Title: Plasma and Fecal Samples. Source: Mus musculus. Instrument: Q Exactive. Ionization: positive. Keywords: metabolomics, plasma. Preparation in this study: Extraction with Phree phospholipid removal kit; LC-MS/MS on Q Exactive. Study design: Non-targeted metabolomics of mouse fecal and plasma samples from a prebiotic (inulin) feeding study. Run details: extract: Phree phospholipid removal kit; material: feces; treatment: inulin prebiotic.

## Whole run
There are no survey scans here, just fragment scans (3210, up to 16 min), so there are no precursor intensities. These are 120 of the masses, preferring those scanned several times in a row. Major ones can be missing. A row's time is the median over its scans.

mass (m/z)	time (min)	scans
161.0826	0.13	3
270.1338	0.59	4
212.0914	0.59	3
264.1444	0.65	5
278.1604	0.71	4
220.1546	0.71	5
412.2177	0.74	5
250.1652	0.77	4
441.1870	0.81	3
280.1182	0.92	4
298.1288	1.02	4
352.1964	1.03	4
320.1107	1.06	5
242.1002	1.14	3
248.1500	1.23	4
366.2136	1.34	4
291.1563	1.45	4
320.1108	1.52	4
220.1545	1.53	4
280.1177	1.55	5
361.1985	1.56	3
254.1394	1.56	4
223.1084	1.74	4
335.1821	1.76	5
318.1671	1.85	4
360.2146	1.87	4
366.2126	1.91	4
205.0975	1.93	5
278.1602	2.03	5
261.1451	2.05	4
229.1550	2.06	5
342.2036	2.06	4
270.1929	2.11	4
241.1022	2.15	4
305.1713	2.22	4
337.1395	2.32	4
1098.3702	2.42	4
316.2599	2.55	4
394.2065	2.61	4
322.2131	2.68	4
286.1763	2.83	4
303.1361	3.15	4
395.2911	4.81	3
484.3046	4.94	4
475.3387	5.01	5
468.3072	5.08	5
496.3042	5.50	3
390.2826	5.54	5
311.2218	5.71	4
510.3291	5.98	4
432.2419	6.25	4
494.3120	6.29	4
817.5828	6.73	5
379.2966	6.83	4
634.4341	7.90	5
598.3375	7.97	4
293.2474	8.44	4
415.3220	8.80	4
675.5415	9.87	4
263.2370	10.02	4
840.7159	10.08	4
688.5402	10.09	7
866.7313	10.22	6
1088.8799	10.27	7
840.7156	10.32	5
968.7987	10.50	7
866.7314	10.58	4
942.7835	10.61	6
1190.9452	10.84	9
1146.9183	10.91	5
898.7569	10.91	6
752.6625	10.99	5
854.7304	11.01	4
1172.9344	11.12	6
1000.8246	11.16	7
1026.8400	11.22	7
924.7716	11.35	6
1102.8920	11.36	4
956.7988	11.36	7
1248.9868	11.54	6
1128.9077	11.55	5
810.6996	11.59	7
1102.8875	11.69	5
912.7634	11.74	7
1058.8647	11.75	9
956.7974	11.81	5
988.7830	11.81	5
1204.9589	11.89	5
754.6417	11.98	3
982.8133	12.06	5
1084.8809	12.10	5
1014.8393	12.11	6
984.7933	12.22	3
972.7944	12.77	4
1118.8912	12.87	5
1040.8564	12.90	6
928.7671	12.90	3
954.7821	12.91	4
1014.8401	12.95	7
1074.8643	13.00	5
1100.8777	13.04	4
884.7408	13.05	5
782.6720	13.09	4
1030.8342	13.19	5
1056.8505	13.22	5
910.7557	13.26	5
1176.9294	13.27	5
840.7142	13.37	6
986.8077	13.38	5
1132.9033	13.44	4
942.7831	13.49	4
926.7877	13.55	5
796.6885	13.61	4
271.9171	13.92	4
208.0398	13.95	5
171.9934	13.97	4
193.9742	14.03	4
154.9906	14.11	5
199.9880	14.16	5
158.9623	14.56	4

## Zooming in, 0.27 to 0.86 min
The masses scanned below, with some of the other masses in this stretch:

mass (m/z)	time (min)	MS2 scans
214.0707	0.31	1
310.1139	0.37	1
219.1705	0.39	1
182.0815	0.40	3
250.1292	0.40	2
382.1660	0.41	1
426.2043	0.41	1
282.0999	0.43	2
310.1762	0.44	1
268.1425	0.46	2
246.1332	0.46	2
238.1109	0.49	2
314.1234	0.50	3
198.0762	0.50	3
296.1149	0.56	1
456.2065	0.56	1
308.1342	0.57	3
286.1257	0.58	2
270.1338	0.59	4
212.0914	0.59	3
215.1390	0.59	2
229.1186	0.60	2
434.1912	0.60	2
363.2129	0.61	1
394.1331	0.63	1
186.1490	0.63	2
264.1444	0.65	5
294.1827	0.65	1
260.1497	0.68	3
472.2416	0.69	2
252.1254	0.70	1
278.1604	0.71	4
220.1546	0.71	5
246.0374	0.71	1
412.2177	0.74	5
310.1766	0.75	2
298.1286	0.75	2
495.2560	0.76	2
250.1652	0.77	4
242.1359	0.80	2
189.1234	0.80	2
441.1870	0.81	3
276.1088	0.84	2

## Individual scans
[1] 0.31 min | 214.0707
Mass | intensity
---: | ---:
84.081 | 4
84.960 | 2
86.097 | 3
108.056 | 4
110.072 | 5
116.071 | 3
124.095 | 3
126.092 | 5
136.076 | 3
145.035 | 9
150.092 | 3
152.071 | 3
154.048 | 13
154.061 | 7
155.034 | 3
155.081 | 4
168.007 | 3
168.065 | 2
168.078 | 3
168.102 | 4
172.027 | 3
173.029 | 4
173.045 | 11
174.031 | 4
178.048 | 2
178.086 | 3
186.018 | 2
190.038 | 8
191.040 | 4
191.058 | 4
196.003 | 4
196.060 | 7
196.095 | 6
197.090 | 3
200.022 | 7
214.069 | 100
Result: Best ion formula, uncertain: C7H13NNaO5+.

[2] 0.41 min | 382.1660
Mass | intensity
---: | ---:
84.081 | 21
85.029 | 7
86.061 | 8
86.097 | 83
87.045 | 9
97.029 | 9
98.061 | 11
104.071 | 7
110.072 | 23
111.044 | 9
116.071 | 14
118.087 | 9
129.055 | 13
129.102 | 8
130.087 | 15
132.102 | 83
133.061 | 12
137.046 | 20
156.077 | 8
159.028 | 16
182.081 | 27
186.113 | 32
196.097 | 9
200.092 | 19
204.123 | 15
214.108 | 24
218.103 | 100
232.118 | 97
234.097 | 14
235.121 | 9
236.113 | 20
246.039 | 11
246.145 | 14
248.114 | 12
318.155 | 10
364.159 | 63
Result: Low-mass fragments fit 156.077 C6H10N3O2+, 137.046 C5H5N4O+, 132.102 C6H14NO2+, 130.087 C6H12NO2+, 129.102 C6H13N2O+, 129.055 C6H9O3+, 118.087 C5H12NO2+, 116.071 C5H10NO2+, 111.044 C6H7O2+, 104.071 C4H10NO2+, 98.061 C5H8NO+, 97.029 C5H5O2+, 87.045 C4H7O2+, 86.097 C5H12N+, 86.061 C4H8NO+, 85.029 C4H5O2+, 84.081 C5H10N+. Possible markers: 86.097 (leucine or isoleucine immonium), 84.081 (lysine or pipecolate immonium).

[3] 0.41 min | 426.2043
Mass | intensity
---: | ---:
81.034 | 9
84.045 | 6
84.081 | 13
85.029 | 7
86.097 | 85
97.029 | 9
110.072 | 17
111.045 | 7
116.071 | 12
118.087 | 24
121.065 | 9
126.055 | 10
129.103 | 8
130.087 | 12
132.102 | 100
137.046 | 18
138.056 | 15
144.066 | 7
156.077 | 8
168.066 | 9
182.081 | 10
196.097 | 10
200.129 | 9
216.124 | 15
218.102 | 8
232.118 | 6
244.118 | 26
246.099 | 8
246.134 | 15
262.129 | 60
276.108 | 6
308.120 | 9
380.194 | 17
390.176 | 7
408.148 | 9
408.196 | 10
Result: Low-mass fragments fit 168.066 C8H10NO3+, 156.077 C6H10N3O2+, 144.066 C6H10NO3+, 138.056 C7H8NO2+, 137.046 C5H5N4O+, 132.102 C6H14NO2+, 130.087 C6H12NO2+, 129.103 C6H13N2O+, 126.055 C6H8NO2+, 121.065 C8H9O+, 118.087 C5H12NO2+, 116.071 C5H10NO2+, 111.045 C6H7O2+, 97.029 C5H5O2+, 86.097 C5H12N+, 85.029 C4H5O2+, 84.081 C5H10N+, 84.045 C4H6NO+, 81.034 C5H5O+. Possible markers: 86.097 (leucine or isoleucine immonium).

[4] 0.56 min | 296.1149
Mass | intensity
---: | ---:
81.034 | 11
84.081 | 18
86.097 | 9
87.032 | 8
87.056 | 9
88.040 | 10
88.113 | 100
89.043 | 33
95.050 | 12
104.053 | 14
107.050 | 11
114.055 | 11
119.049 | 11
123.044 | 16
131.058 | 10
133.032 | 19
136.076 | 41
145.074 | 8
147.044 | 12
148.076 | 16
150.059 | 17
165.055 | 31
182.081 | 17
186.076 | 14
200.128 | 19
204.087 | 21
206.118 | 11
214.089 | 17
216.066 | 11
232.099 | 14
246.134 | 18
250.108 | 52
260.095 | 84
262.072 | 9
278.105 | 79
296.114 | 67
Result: Precursor loses H2O to 278.105, 2 H2O to 260.095, CH2O2 + H2O to 232.099. Low-mass fragments fit 136.076 C8H10NO+, 123.044 C7H7O2+, 114.055 C5H8NO2+, 107.050 C7H7O+, 95.050 C6H7O+, 88.113 C5H14N+, 88.040 C3H6NO2+, 87.056 C3H7N2O+, 86.097 C5H12N+, 84.081 C5H10N+, 81.034 C5H5O+. Possible markers: 136.076 (tyrosine immonium), 84.081 (lysine or pipecolate immonium).

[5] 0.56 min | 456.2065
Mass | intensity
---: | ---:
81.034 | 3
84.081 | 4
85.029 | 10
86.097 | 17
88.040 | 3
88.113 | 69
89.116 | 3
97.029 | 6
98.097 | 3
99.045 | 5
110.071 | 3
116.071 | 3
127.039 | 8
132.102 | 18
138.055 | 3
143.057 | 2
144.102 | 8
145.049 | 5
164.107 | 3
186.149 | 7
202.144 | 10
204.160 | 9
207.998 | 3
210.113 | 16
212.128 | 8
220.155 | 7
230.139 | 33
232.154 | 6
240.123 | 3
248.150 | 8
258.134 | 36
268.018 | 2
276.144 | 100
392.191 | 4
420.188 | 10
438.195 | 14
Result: Best ion formula, uncertain: C18H34NO12+. A better scan would help confirm this. Confidence 0.64.
Fragment ions: 420.188: C18H30NO10+ (loss of 2 H2O); 276.144: C12H22NO6+ (loss of C6H12O6); 258.134: C12H20NO5+ (loss of C6H14O7); 248.150: C11H22NO5+; 232.154: C11H22NO4+; 230.139: C11H20NO4+; 220.155: C10H22NO4+; 212.128: C11H18NO3+; 210.113: C11H16NO3+; 204.160: C10H22NO3+; 202.144: C10H20NO3+; 186.149: C10H20NO2+; 145.049: C6H9O4+; 144.102: C7H14NO2+; 132.102: C6H14NO2+; 127.039: C6H7O3+; 99.045: C5H7O2+; 97.029: C5H5O2+; 88.113: C5H14N+; 86.097: C5H12N+; 85.029: C4H5O2+; 84.081: C5H10N+

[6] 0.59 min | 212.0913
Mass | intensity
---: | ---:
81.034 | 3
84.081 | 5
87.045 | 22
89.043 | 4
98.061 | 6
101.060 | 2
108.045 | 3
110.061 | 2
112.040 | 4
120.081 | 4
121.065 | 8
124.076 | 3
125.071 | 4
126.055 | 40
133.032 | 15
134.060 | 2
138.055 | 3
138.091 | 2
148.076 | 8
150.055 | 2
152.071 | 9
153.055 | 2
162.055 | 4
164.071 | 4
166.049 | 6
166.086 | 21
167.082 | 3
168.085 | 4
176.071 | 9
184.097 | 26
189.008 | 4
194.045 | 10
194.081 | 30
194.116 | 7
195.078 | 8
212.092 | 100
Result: The ion is C10H14NO4+. A better scan would help confirm this. Confidence 0.93.
Fragment ions: 212.092: precursor; 194.081: C10H12NO3+ (loss of H2O); 184.097: C9H14NO3+ (loss of CO); 176.071: C10H10NO2+ (loss of 2 H2O); 166.086: C9H12NO2+ (loss of CH2O2); 166.049: C8H8NO3+ (loss of C2H6O); 164.071: C9H10NO2+ (loss of CH4O2); 162.055: C9H8NO2+; 153.055: C8H9O3+ (loss of C2H5NO); 152.071: C8H10NO2+ (loss of C2H4O2); 150.055: C8H8NO2+ (loss of C2H6O2); 148.076: C9H10NO+ (loss of CH2O2 + H2O); 138.091: C8H12NO+ (loss of C2H2O3); 138.055: C7H8NO2+ (loss of C3H6O2); 134.060: C8H8NO+ (loss of C2H6O3); 126.055: C6H8NO2+ (loss of C4H6O2); 124.076: C7H10NO+ (loss of C3H4O3); 121.065: C8H9O+ (loss of C2H5NO3); 120.081: C8H10N+ (loss of C2H4O4); 112.040: C5H6NO2+ (loss of C5H8O2); 110.061: C6H8NO+ (loss of C4H6O3); 108.045: C6H6NO+ (loss of C4H8O3); 101.060: C5H9O2+ (loss of C5H5NO2); 98.061: C5H8NO+ (loss of C5H6O3); 87.045: C4H7O2+ (loss of C6H7NO2); 84.081: C5H10N+ (loss of C5H4O4); 81.034: C5H5O+ (loss of C5H9NO3)

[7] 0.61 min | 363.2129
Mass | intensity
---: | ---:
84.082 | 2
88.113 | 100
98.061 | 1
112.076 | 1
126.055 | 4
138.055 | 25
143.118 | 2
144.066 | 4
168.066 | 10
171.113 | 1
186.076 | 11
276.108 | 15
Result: Formula candidates: C16H31N2O7+, score 0.83. Under C16H31N2O7+: assigned product ions: 276.108 C11H18NO7+, 186.076 C8H12NO4+, 168.066 C8H10NO3+, 144.066 C6H10NO3+, 138.055 C7H8NO2+, 88.113 C5H14N+.

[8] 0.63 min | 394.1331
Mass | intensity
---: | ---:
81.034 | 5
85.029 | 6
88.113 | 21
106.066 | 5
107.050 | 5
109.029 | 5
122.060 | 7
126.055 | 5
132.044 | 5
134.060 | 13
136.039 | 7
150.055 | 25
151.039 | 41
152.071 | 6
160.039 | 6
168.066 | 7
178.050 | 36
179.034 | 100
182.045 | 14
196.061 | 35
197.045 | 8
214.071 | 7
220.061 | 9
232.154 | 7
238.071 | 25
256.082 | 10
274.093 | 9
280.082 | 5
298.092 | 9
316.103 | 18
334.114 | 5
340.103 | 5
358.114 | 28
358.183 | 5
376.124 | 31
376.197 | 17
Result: [M+H]+ of C15H23NO11; a weak lead is CC(=O)NC1C(O)CC(O)(C(=O)O)OC1C(OC(C)=O)C(O)COC(C)=O or something close to it. Confidence 0.51.
Chance of each structure for C15H23NO11 [M+H]+: CC(=O)NC1C(O)CC(O)(C(=O)O)OC1C(OC(C)=O)C(O)COC(C)=O (31%); CC(=O)NC1C(O)CC(O)(C(=O)O)OC1C(O)C(COC(C)=O)OC(C)=O (14%); CC(=O)NC(C(O)CC(=O)C(=O)O)C(O)C(OC(C)=O)C(O)COC(C)=O (6%); CC(=O)NC(C(O)CC(=O)C(=O)O)C(O)C(O)C(COC(C)=O)OC(C)=O (4%); not listed (45%)
Fragment ions: 376.124: C15H22NO10+ (loss of H2O); 358.114: C15H20NO9+ (loss of 2 H2O); 340.103: C15H18NO8+ (loss of 3 H2O); 334.114: C13H20NO9+ (loss of C2H4O2); 316.103: C13H18NO8+ (loss of C2H6O3); 298.092: C13H16NO7+; 280.082: C13H14NO6+; 274.093: C11H16NO7+ (loss of C4H8O4); 256.082: C11H14NO6+ (loss of C4H10O5); 232.154: C11H22NO4+ (loss of C4H2O7); 214.071: C9H12NO5+ (loss of C6H12O6); 197.045: C9H9O5+ (loss of C6H15NO6); 196.061: C9H10NO4+ (loss of C6H14O7); 182.045: C8H8NO4+; 179.034: C9H7O4+; 178.050: C9H8NO3+; 168.066: C8H10NO3+; 160.039: C9H6NO2+; 152.071: C8H10NO2+; 151.039: C8H7O3+; 150.055: C8H8NO2+; 136.039: C7H6NO2+; 134.060: C8H8NO+; 132.044: C8H6NO+; 126.055: C6H8NO2+; 122.060: C7H8NO+; 109.029: C6H5O2+; 107.050: C7H7O+; 106.066: C7H8N+; 88.113: C5H14N+; 85.029: C4H5O2+; 81.034: C5H5O+

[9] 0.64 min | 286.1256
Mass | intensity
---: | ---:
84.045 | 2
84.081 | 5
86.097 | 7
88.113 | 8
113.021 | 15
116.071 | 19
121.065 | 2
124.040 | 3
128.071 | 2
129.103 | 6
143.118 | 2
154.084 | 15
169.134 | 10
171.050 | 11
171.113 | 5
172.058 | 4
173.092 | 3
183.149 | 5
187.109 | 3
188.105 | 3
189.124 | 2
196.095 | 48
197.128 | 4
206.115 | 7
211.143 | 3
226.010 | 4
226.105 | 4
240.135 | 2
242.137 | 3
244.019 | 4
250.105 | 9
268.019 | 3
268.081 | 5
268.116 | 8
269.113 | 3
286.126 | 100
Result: C11H21NNaO6+; most likely C11H21NO6 as [M+Na]+. No structure assigned. Confidence 0.82.
Fragment ions: 286.126: precursor; 268.116: C11H19NNaO5+ (loss of H2O); 242.137: C10H21NNaO4+ (loss of CO2); 226.105: C9H17NNaO4+ (loss of C2H4O2); 206.115: C10H17NNaO2+ (loss of CH4O4); 196.095: C8H15NNaO3+ (loss of C3H6O3); 172.058: C5H11NNaO4+ (loss of C6H10O2); 154.084: C6H13NNaO2+ (loss of C5H8O4); 128.071: C6H10NO2+ (loss of C5H11NaO4); 124.040: C6H6NO2+; 121.065: C8H9O+; 116.071: C5H10NO2+ (loss of C6H11NaO4); 113.021: C3H6NaO3+ (loss of C8H15NO3); 88.113: C5H14N+ (loss of C6H7NaO6); 86.097: C5H12N+; 84.081: C5H10N+; 84.045: C4H6NO+

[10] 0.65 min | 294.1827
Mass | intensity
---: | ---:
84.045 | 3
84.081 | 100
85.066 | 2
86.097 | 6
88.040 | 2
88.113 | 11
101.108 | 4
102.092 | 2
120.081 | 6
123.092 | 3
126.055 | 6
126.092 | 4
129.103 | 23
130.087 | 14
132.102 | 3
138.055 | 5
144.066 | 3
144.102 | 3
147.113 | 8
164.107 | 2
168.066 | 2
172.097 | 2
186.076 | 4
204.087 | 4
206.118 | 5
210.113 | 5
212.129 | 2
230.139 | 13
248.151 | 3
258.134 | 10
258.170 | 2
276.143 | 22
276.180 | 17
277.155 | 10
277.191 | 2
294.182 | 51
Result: [M+H]+ of C15H23N3O3; a weak lead is Lysylphenylalanine, NCCCCC(N)C(=O)NC(Cc1ccccc1)C(=O)O or something close to it. Confidence 0.67.
Fragment ions: 294.182: precursor; 277.155: C15H21N2O3+ (loss of NH3); 210.113: C11H16NO3+ (loss of C4H8N2); 206.118: C12H16NO2+ (loss of C3H8N2O); 147.113: C6H15N2O2+ (loss of C9H9NO); 138.055: C7H8NO2+ (loss of C8H16N2O); 130.087: C6H12NO2+ (loss of C9H12N2O); 129.103: C6H13N2O+ (loss of C9H11NO2); 126.055: C6H8NO2+ (loss of C9H16N2O); 120.081: C8H10N+ (loss of C7H14N2O3); 101.108: C5H13N2+ (loss of C10H11NO3); 88.113: C5H14N+; 86.097: C5H12N+; 84.081: C5H10N+

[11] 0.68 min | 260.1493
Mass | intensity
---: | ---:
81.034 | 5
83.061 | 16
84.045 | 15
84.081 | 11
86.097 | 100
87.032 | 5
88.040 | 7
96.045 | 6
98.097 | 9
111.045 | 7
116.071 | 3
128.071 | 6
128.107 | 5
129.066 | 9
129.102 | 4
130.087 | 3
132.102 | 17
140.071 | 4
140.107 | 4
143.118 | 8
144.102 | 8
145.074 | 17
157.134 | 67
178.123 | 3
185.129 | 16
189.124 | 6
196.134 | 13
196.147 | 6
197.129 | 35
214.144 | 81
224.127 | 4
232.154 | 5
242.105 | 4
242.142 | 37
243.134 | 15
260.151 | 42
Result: Best ion formula, uncertain: C12H22NO5+. Confidence 0.74.
Fragment ions: 260.151: precursor; 232.154: C11H22NO4+ (loss of CO); 214.144: C11H20NO3+ (loss of CH2O2); 196.134: C11H18NO2+ (loss of CH2O2 + H2O); 144.102: C7H14NO2+ (loss of C5H8O3); 140.071: C7H10NO2+ (loss of C5H12O3); 132.102: C6H14NO2+ (loss of C6H8O3); 128.107: C7H14NO+ (loss of C5H8O4); 128.071: C6H10NO2+ (loss of C6H12O3); 111.045: C6H7O2+ (loss of C6H15NO3); 98.097: C6H12N+ (loss of C6H10O5); 96.045: C5H6NO+ (loss of C7H16O4); 88.040: C3H6NO2+ (loss of C9H16O3); 86.097: C5H12N+ (loss of C7H10O5); 84.081: C5H10N+ (loss of C7H12O5); 84.045: C4H6NO+ (loss of C8H16O4); 81.034: C5H5O+ (loss of C7H17NO4)

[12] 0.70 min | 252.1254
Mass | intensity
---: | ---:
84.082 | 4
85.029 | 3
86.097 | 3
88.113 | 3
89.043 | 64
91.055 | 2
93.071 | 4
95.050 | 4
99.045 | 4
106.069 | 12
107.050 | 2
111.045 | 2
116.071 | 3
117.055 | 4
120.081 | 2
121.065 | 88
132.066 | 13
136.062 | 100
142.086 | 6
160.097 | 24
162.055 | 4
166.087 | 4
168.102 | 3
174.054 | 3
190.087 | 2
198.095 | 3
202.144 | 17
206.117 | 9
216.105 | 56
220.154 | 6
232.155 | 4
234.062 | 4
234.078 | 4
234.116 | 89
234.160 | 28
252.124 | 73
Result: Precursor loses H2O to 234.116, 2 H2O to 216.105. Low-mass fragments fit 160.097 C7H14NO3+, 132.066 C5H10NO3+.

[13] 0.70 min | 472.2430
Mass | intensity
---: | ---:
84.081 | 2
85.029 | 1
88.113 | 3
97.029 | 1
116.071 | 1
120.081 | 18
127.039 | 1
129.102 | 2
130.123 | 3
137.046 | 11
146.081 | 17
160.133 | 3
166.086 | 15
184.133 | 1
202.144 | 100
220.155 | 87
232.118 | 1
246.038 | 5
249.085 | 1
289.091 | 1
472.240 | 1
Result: Low-mass fragments fit 146.081 C6H12NO3+, 137.046 C5H5N4O+, 120.081 C8H10N+. Possible markers: 120.081 (phenylalanine immonium).

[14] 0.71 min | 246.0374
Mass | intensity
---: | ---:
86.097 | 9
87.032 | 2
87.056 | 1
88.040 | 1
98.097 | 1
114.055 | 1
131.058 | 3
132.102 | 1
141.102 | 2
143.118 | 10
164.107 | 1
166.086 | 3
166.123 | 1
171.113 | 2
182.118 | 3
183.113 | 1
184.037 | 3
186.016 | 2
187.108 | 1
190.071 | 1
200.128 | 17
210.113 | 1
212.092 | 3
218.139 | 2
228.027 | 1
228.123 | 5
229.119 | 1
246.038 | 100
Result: The ion is C10H9NNaO5+. Another ion of the same compound would help confirm this.

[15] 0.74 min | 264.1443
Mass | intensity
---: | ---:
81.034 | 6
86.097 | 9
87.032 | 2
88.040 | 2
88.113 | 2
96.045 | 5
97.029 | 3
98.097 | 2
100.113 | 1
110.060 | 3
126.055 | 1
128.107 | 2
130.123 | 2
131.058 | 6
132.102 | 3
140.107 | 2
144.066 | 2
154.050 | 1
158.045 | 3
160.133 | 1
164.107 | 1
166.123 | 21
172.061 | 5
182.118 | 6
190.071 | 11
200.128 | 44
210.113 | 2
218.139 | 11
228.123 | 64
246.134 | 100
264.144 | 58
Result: Elutes with scan 9, and the two masses fit one molecule, C11H21NO6, as [M+Na]+ there and [M+H]+ here. [M+H]+ of C11H21NO6; a weak lead is 3,4,5,6-tetrahydroxy-N-(3-methylbutyl)oxane-2-carboxamide, CC(C)CCNC(=O)C1OC(O)C(O)C(O)C1O or something close to it. Confidence 0.56.
Fragment ions: 264.144: precursor; 246.134: C11H20NO5+ (loss of H2O); 228.123: C11H18NO4+ (loss of 2 H2O); 218.139: C10H20NO4+ (loss of CH2O2); 200.128: C10H18NO3+ (loss of CH2O2 + H2O); 190.071: C7H12NO5+ (loss of C4H10O); 182.118: C10H16NO2+; 166.123: C10H16NO+; 96.045: C5H6NO+; 86.097: C5H12N+ (loss of C6H10O6); 81.034: C5H5O+

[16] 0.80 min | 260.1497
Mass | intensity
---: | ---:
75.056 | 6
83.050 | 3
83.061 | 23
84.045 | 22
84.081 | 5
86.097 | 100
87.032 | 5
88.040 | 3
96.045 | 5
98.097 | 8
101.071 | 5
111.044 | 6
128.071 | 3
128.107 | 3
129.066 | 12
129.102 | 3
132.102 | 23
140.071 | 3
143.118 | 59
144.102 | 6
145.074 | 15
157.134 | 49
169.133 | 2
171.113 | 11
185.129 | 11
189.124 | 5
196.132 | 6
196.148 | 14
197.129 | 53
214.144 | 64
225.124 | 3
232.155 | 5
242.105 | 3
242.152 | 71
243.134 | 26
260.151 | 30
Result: Best ion formula, uncertain: C12H22NO5+. Much of the strong signal is not assigned to this ion.

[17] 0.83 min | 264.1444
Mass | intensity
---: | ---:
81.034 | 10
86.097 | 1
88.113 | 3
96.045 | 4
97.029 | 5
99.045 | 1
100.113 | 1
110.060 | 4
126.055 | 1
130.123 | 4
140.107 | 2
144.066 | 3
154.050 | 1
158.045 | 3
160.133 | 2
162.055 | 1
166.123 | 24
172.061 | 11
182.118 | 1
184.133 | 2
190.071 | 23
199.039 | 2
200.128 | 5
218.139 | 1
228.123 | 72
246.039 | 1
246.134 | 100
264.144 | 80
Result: Elutes with scan 9, and together they fit one molecule, C11H21NO6, as [M+Na]+ there and [M+H]+ here. [M+H]+ of C11H21NO6; a weak lead is 3,4,5,6-tetrahydroxy-N-(3-methylbutyl)oxane-2-carboxamide, CC(C)CCNC(=O)C1OC(O)C(O)C(O)C1O or something close to it. Confidence 0.58.
Fragment ions: 264.144: precursor; 246.134: C11H20NO5+ (loss of H2O); 228.123: C11H18NO4+ (loss of 2 H2O); 200.128: C10H18NO3+ (loss of CH2O2 + H2O); 190.071: C7H12NO5+ (loss of C4H10O); 166.123: C10H16NO+; 130.123: C7H16NO+ (loss of C4H6O5); 110.060: C6H8NO+; 97.029: C5H5O2+; 81.034: C5H5O+

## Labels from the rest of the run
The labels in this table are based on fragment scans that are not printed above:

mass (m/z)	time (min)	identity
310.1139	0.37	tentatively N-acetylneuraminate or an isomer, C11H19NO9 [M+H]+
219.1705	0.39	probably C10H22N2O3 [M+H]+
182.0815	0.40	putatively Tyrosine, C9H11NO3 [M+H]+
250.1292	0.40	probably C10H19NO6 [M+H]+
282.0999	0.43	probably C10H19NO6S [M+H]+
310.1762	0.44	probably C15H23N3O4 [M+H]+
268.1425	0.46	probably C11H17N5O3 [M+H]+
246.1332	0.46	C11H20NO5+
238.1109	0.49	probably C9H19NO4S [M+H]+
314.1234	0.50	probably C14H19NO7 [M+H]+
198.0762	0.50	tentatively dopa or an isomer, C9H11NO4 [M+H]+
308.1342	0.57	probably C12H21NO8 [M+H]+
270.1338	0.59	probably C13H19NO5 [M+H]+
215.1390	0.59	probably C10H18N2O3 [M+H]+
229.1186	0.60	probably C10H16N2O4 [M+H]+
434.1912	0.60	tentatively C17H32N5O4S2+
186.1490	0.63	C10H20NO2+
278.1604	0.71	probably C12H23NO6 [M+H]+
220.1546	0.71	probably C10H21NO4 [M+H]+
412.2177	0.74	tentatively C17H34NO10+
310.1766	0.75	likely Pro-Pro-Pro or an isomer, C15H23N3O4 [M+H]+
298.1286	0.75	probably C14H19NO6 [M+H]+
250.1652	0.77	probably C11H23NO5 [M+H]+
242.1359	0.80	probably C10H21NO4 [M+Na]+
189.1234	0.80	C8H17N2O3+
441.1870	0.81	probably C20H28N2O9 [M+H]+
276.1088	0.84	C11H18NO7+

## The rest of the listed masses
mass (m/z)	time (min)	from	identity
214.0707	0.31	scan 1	tentatively C7H13NNaO5+
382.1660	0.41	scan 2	no label
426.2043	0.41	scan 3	no label
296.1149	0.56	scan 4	no label
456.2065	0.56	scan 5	tentatively C18H34NO12+
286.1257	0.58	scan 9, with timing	probably [M+Na]+ of the molecule that gives 264.1444 (C11H21NO6)
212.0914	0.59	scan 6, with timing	probably [M+H-NH3]+ of the molecule that gives 229.1186 (C10H16N2O4)
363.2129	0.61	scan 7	no label
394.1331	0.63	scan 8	tentatively CC(=O)NC1C(O)CC(O)(C(=O)O)OC1C(OC(C)=O)C(O)COC(C)=O or an isomer, C15H23NO11 [M+H]+
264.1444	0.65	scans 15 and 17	tentatively 3,4,5,6-tetrahydroxy-N-(3-methylbutyl)oxane-2-carboxamide or an isomer, C11H21NO6 [M+H]+
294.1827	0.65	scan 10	tentatively Lysylphenylalanine or an isomer, C15H23N3O3 [M+H]+
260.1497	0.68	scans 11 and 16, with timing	probably [M+H-H2O]+ of the molecule that gives 278.1604 (C12H23NO6)
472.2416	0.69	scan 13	no label
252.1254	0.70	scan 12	no label
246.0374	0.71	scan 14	probably C10H9NNaO5+
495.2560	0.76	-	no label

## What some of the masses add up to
- At 0.60 min, 2 masses probably come from one molecule, C10H16N2O4: 229.1186 [M+H]+ and 212.0914 [M+H-NH3]+.
- At 0.65 min, 2 masses probably come from one molecule, tentatively 3,4,5,6-tetrahydroxy-N-(3-methylbutyl)oxane-2-carboxamide or an isomer (C11H21NO6): 264.1444 [M+H]+ and 286.1257 [M+Na]+.
- At 0.71 min, 2 masses probably come from one molecule, C12H23NO6: 278.1604 [M+H]+ and 260.1497 [M+H-H2O]+.